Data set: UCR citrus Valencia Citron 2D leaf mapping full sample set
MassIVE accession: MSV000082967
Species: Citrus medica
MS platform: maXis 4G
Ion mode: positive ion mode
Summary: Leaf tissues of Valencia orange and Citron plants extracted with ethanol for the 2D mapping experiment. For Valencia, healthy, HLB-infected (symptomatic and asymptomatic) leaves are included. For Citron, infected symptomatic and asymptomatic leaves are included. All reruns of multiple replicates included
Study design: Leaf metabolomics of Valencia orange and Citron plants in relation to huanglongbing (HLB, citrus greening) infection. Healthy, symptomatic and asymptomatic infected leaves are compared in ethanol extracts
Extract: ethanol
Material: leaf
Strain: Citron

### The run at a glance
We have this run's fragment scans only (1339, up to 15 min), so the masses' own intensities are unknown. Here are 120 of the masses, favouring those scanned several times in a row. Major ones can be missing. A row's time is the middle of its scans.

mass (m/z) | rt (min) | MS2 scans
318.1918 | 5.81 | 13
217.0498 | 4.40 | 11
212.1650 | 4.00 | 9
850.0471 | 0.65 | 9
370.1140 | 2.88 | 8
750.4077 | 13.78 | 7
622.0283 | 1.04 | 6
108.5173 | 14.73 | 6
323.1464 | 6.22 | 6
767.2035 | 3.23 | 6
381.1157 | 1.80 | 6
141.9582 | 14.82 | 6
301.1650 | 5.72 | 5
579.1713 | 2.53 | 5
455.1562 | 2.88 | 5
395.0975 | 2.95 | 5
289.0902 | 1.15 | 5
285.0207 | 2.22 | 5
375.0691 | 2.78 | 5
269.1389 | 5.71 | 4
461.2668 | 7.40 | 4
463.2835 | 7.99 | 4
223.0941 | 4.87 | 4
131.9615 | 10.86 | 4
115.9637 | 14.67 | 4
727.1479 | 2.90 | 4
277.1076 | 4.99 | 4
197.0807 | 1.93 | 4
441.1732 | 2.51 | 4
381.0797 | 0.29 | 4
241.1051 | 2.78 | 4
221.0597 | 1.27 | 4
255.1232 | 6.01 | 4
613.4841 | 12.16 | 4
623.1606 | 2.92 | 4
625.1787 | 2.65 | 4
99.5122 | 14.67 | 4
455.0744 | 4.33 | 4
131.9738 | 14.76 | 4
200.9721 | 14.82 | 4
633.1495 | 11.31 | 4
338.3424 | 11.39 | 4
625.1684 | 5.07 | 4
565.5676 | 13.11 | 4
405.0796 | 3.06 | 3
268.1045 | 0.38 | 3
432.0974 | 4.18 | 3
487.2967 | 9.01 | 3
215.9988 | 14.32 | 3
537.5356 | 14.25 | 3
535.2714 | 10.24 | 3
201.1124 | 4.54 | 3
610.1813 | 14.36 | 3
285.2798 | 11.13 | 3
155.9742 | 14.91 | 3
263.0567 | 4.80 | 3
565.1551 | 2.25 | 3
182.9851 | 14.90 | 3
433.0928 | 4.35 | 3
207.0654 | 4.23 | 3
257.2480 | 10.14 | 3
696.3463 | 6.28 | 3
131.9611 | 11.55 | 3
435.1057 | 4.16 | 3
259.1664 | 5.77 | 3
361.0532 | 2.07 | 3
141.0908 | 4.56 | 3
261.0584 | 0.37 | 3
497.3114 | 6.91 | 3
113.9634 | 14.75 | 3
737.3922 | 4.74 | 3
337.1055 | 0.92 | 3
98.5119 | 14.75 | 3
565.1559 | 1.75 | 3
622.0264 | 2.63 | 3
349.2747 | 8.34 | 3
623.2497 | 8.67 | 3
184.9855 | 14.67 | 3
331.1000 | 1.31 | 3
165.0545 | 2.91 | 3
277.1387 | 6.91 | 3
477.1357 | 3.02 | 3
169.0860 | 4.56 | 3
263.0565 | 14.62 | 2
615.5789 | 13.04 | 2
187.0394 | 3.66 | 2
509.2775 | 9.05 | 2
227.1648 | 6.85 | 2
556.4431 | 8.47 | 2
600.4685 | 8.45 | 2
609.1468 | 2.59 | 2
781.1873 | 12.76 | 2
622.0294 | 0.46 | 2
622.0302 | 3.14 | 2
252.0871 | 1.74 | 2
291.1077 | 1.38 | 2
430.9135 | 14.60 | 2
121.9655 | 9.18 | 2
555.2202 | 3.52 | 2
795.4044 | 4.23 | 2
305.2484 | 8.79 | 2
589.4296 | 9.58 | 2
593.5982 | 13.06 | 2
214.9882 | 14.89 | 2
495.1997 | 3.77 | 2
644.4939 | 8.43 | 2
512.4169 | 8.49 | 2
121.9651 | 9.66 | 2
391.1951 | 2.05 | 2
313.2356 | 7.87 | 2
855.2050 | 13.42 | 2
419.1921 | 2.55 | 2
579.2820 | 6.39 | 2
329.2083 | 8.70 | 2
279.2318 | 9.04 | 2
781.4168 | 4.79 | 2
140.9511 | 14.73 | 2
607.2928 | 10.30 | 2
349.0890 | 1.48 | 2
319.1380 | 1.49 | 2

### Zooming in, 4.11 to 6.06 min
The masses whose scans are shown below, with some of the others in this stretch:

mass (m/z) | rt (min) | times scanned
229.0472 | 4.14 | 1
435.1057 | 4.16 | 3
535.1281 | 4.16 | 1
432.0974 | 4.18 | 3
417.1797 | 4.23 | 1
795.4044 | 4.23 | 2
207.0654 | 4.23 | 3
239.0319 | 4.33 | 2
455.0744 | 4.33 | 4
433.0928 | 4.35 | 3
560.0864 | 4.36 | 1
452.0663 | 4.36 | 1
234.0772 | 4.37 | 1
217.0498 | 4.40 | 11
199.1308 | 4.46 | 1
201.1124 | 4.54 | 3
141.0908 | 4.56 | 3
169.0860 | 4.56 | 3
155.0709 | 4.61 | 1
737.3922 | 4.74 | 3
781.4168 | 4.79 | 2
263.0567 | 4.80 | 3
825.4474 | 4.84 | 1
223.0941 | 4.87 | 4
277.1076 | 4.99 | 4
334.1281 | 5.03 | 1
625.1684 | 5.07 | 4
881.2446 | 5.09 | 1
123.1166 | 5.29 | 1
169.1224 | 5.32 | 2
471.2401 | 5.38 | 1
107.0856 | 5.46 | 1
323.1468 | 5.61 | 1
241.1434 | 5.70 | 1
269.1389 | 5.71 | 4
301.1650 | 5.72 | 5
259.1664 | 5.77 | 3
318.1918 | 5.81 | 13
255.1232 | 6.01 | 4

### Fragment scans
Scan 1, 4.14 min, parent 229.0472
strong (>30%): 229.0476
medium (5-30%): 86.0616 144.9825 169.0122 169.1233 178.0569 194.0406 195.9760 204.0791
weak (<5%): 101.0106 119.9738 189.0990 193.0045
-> Composition C11H10NaO4+; not identified further. Another ion of the same compound would help confirm this.

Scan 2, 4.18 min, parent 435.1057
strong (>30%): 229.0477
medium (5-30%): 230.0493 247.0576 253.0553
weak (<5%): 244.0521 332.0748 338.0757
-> Composition C22H20NaO8+; not identified further.

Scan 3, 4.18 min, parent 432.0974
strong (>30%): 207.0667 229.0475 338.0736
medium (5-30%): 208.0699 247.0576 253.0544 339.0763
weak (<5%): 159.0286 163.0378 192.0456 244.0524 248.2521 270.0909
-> Formula: undetermined. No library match.

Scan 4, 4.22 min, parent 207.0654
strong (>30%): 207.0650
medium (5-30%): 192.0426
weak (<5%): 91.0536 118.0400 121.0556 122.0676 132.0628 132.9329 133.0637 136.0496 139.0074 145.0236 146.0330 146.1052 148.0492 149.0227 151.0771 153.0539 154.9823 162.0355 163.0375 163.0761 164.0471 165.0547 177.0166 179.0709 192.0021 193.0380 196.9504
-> Likely Citropten, COc1cc(OC)c2ccc(=O)oc2c1 (C11H10O4, [M+H]+). Class: Coumarins and derivatives.
Fragment ions:
  m/z 91.0536 C7H7+
  m/z 133.0637 C9H9O+
  m/z 149.0227 C8H5O3+
  m/z 153.0539 C8H9O3+
  m/z 163.0375 C9H7O3+
  m/z 163.0761 C10H11O2+
  m/z 165.0547 C9H9O3+
  m/z 177.0166 C9H5O4+
  m/z 179.0709 C10H11O3+
  m/z 207.0650 C11H11O4+ (precursor)
Chance of each structure for C11H10O4 [M+H]+:
  Citropten, COc1cc(OC)c2ccc(=O)oc2c1 (75%)
  none of these (25%)

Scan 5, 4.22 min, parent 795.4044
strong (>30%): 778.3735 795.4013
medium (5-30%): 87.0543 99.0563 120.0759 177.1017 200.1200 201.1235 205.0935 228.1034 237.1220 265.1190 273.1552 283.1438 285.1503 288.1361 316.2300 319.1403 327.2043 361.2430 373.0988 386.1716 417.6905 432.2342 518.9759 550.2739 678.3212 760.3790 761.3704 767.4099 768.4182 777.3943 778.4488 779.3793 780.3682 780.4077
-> Neutral losses: NH3 to 778.3735, H2O to 777.3943, CO to 767.4099. Formula: undetermined. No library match.

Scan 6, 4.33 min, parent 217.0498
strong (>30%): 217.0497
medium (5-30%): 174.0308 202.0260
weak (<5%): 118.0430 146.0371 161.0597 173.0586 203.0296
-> Putatively Bergapten (C12H8O4, [M+H]+): COc1c2ccoc2cc2oc(=O)ccc12.
Fragment ions:
  m/z 161.0597 C10H9O2+
  m/z 173.0586 C11H9O2+
  m/z 217.0497 C12H9O4+ (precursor)

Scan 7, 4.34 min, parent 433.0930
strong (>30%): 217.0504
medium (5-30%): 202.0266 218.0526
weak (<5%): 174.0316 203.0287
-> Elutes with scan 6, and together they fit one molecule, C12H8O4, as [M+H]+ there and [2M+H]+ here. So this ion is probably C24H17O8+.
Fragment ions:
  m/z 217.0504 C12H9O4+

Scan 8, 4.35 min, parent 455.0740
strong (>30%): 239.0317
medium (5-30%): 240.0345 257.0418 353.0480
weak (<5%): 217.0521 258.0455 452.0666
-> Elutes with scan 6, and together they fit one molecule, C12H8O4, as [M+H]+ there and [2M+Na]+ here. The ion is then C24H16NaO8+.

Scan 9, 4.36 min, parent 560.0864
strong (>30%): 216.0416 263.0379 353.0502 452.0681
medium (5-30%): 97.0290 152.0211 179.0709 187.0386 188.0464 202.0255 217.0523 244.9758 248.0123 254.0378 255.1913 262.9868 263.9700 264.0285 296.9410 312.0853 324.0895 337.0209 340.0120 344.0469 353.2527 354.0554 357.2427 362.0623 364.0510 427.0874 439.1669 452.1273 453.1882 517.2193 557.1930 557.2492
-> [M+H]+ of C28H18ClF4NO5; best candidate, uncertain: Cc1cc2c(-c3cccc(C=CC(=O)O)c3)c(CC(=O)Nc3ccc(F)cc3C(F)(F)F)c(=O)oc2cc1Cl. This scan alone may not settle the call.
Chance of each structure for C28H18ClF4NO5 [M+H]+:
  Cc1cc2c(-c3cccc(C=CC(=O)O)c3)c(CC(=O)Nc3ccc(F)cc3C(F)(F)F)c(=O)oc2cc1Cl (65%)
  none of these (35%)

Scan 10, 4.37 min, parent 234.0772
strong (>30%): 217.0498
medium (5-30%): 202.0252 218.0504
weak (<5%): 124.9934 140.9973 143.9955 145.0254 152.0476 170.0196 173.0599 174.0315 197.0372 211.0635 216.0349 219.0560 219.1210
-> Appears at about the same time as scan 6, and the two masses fit one molecule, C12H8O4, as [M+H]+ there and [M+NH4]+ here. From this scan alone: Neutral losses: NH3 to 217.0498. Tentative formulas, best first: C12H12NO4+, score 0.78. Assuming C12H12NO4+: assigned product ions: 217.0498 C12H9O4+, 173.0599 C11H9O2+. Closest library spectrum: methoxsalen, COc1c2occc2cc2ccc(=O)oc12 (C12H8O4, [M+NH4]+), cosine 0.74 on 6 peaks; too weak to name it.

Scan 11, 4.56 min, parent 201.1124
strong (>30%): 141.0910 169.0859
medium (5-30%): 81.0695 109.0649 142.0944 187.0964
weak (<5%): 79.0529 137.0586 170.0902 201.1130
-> Ion C10H17O4+, likely [M+H]+ of C10H16O4; structure open.
Fragment ions:
  m/z 81.0695 C6H9+
  m/z 109.0649 C7H9O+
  m/z 141.0910 C8H13O2+
  m/z 169.0859 C9H13O3+
  m/z 187.0964 C9H15O4+
  m/z 201.1130 C10H17O4+ (precursor)
Chance of each structure for C10H16O4 [M+H]+:
  dimethyl cyclohexanedicarboxylate, COC(=O)C1CCC(C(=O)OC)CC1 (21%)
  dimethyl cyclohexane-1,1-dicarboxylate, COC(=O)C1(C(=O)OC)CCCCC1 (8%)
  dimethyl (1R,2R)-cyclohexane-1,2-dicarboxylate, COC(=O)C1CCCCC1C(=O)OC (4%)
  dimethyl 3-methylcyclopentane-1,1-dicarboxylate, COC(=O)C1(C(=O)OC)CCC(C)C1 (4%)
  none of these (63%)

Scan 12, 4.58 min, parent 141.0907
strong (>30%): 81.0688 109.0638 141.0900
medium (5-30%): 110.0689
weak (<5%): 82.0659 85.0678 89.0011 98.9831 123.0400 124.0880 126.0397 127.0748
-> Composition C8H13O2+; not identified further.
Fragment ions:
  m/z 81.0688 C6H9+
  m/z 109.0638 C7H9O+
  m/z 127.0748 C7H11O2+
  m/z 141.0900 C8H13O2+ (precursor)

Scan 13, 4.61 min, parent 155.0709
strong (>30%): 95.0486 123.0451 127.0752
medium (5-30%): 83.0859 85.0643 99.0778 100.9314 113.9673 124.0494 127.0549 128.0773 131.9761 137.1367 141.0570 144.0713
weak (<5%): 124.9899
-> Ion C8H11O3+, likely [M+H]+ of C8H10O3; structure open. This scan alone may not settle the call.
Fragment ions:
  m/z 83.0859 C6H11+
  m/z 85.0643 C5H9O+
  m/z 95.0486 C6H7O+
  m/z 127.0752 C7H11O2+

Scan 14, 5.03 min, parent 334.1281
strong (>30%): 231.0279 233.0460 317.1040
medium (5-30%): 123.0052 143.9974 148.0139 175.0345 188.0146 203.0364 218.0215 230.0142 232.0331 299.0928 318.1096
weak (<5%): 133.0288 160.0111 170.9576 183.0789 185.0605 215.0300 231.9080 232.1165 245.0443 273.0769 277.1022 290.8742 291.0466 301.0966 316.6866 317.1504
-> Composition C17H20NO6+; not identified further. Class: Coumarins and derivatives.
Fragment ions:
  m/z 133.0288 C8H5O2+
  m/z 231.0279 C12H7O5+
  m/z 299.0928 C17H15O5+

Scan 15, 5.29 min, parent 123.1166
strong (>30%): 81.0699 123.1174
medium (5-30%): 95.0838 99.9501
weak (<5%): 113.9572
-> Composition C9H15+; not identified further.
Fragment ions:
  m/z 81.0699 C6H9+
  m/z 123.1174 C9H15+ (precursor)

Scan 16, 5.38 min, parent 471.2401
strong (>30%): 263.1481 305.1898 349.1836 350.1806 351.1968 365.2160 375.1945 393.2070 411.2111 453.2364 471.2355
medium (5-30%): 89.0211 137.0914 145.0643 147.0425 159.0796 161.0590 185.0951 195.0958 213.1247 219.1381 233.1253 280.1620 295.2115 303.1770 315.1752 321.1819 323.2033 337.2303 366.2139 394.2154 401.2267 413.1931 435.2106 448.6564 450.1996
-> Best ion formula, uncertain: C27H35O7+. This scan alone may not settle the call.

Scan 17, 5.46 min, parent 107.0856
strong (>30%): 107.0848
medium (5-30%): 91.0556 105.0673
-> Best ion formula, uncertain: C8H11+. This scan alone may not settle the call.

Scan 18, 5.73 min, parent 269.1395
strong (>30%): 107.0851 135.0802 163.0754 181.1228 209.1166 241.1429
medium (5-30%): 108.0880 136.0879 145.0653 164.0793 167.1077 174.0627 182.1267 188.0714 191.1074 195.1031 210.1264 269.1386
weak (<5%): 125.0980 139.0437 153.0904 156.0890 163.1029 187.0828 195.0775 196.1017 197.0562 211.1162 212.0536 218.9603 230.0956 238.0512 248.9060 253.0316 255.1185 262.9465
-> Composition C14H21O5+; not identified further.
Fragment ions:
  m/z 107.0851 C8H11+
  m/z 135.0802 C9H11O+
  m/z 145.0653 C10H9O+
  m/z 163.0754 C10H11O2+
  m/z 181.1228 C11H17O2+
  m/z 191.1074 C12H15O2+
  m/z 209.1166 C12H17O3+
  m/z 241.1429 C13H21O4+
  m/z 269.1386 C14H21O5+ (precursor)

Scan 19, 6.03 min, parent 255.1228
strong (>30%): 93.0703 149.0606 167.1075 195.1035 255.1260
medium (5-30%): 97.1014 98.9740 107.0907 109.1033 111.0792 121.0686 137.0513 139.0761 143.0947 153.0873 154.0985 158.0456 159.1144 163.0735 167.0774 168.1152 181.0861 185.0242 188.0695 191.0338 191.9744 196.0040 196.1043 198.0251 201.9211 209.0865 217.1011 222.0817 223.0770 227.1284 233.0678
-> Neutral losses: CO to 227.1284, C6H10O5 to 93.0703. Formula: undetermined. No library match.

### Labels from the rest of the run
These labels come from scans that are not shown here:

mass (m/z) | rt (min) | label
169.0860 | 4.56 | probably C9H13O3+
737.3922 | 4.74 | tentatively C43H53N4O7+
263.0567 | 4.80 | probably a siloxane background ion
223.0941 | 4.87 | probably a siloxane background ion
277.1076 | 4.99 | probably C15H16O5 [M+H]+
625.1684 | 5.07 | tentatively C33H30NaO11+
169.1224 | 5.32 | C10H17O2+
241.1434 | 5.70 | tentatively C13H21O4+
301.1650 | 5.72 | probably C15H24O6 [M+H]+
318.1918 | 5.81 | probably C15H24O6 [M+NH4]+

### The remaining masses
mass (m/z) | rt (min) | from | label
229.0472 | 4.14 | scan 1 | probably C11H10NaO4+
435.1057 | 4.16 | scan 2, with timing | probably [2M+Na]+ of the molecule that gives 207.0654 (likely Citropten)
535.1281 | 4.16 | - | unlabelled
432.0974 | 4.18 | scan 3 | unlabelled
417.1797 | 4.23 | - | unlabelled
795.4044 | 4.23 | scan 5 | unlabelled
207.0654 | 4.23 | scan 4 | likely Citropten, C11H10O4 [M+H]+
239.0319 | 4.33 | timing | probably [M+Na]+ of the molecule that gives 217.0498 (putatively Bergapten)
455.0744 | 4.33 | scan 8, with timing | probably [2M+Na]+ of the molecule that gives 217.0498 (putatively Bergapten)
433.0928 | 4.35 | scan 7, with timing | probably [2M+H]+ of the molecule that gives 217.0498 (putatively Bergapten)
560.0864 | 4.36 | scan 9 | tentatively Cc1cc2c(-c3cccc(C=CC(=O)O)c3)c(CC(=O)Nc3ccc(F)cc3C(F)(F)F)c(=O)oc2cc1Cl, C28H18ClF4NO5 [M+H]+
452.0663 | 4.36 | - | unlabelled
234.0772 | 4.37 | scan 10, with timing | probably [M+NH4]+ of the molecule that gives 217.0498 (putatively Bergapten)
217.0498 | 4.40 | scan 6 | putatively Bergapten, C12H8O4 [M+H]+
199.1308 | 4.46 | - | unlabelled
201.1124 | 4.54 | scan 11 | probably C10H16O4 [M+H]+
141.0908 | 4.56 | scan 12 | C8H13O2+
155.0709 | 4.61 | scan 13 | probably C8H10O3 [M+H]+
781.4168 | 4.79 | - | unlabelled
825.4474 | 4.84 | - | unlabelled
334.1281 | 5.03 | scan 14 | C17H20NO6+
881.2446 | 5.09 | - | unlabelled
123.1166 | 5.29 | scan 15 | C9H15+
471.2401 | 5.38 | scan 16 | tentatively C27H35O7+
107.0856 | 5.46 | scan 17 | tentatively C8H11+
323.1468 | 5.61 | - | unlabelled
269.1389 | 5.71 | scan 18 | C14H21O5+
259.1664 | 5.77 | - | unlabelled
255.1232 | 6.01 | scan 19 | unlabelled

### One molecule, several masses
- At 4.23 min, 2 masses probably come from one molecule, likely Citropten (C11H10O4): 207.0654 [M+H]+ and 435.1057 [2M+Na]+.
- At 4.40 min, 5 masses probably come from one molecule, putatively Bergapten (C12H8O4): 217.0498 [M+H]+, 239.0319 [M+Na]+, 234.0772 [M+NH4]+, 433.0928 [2M+H]+ and 455.0744 [2M+Na]+.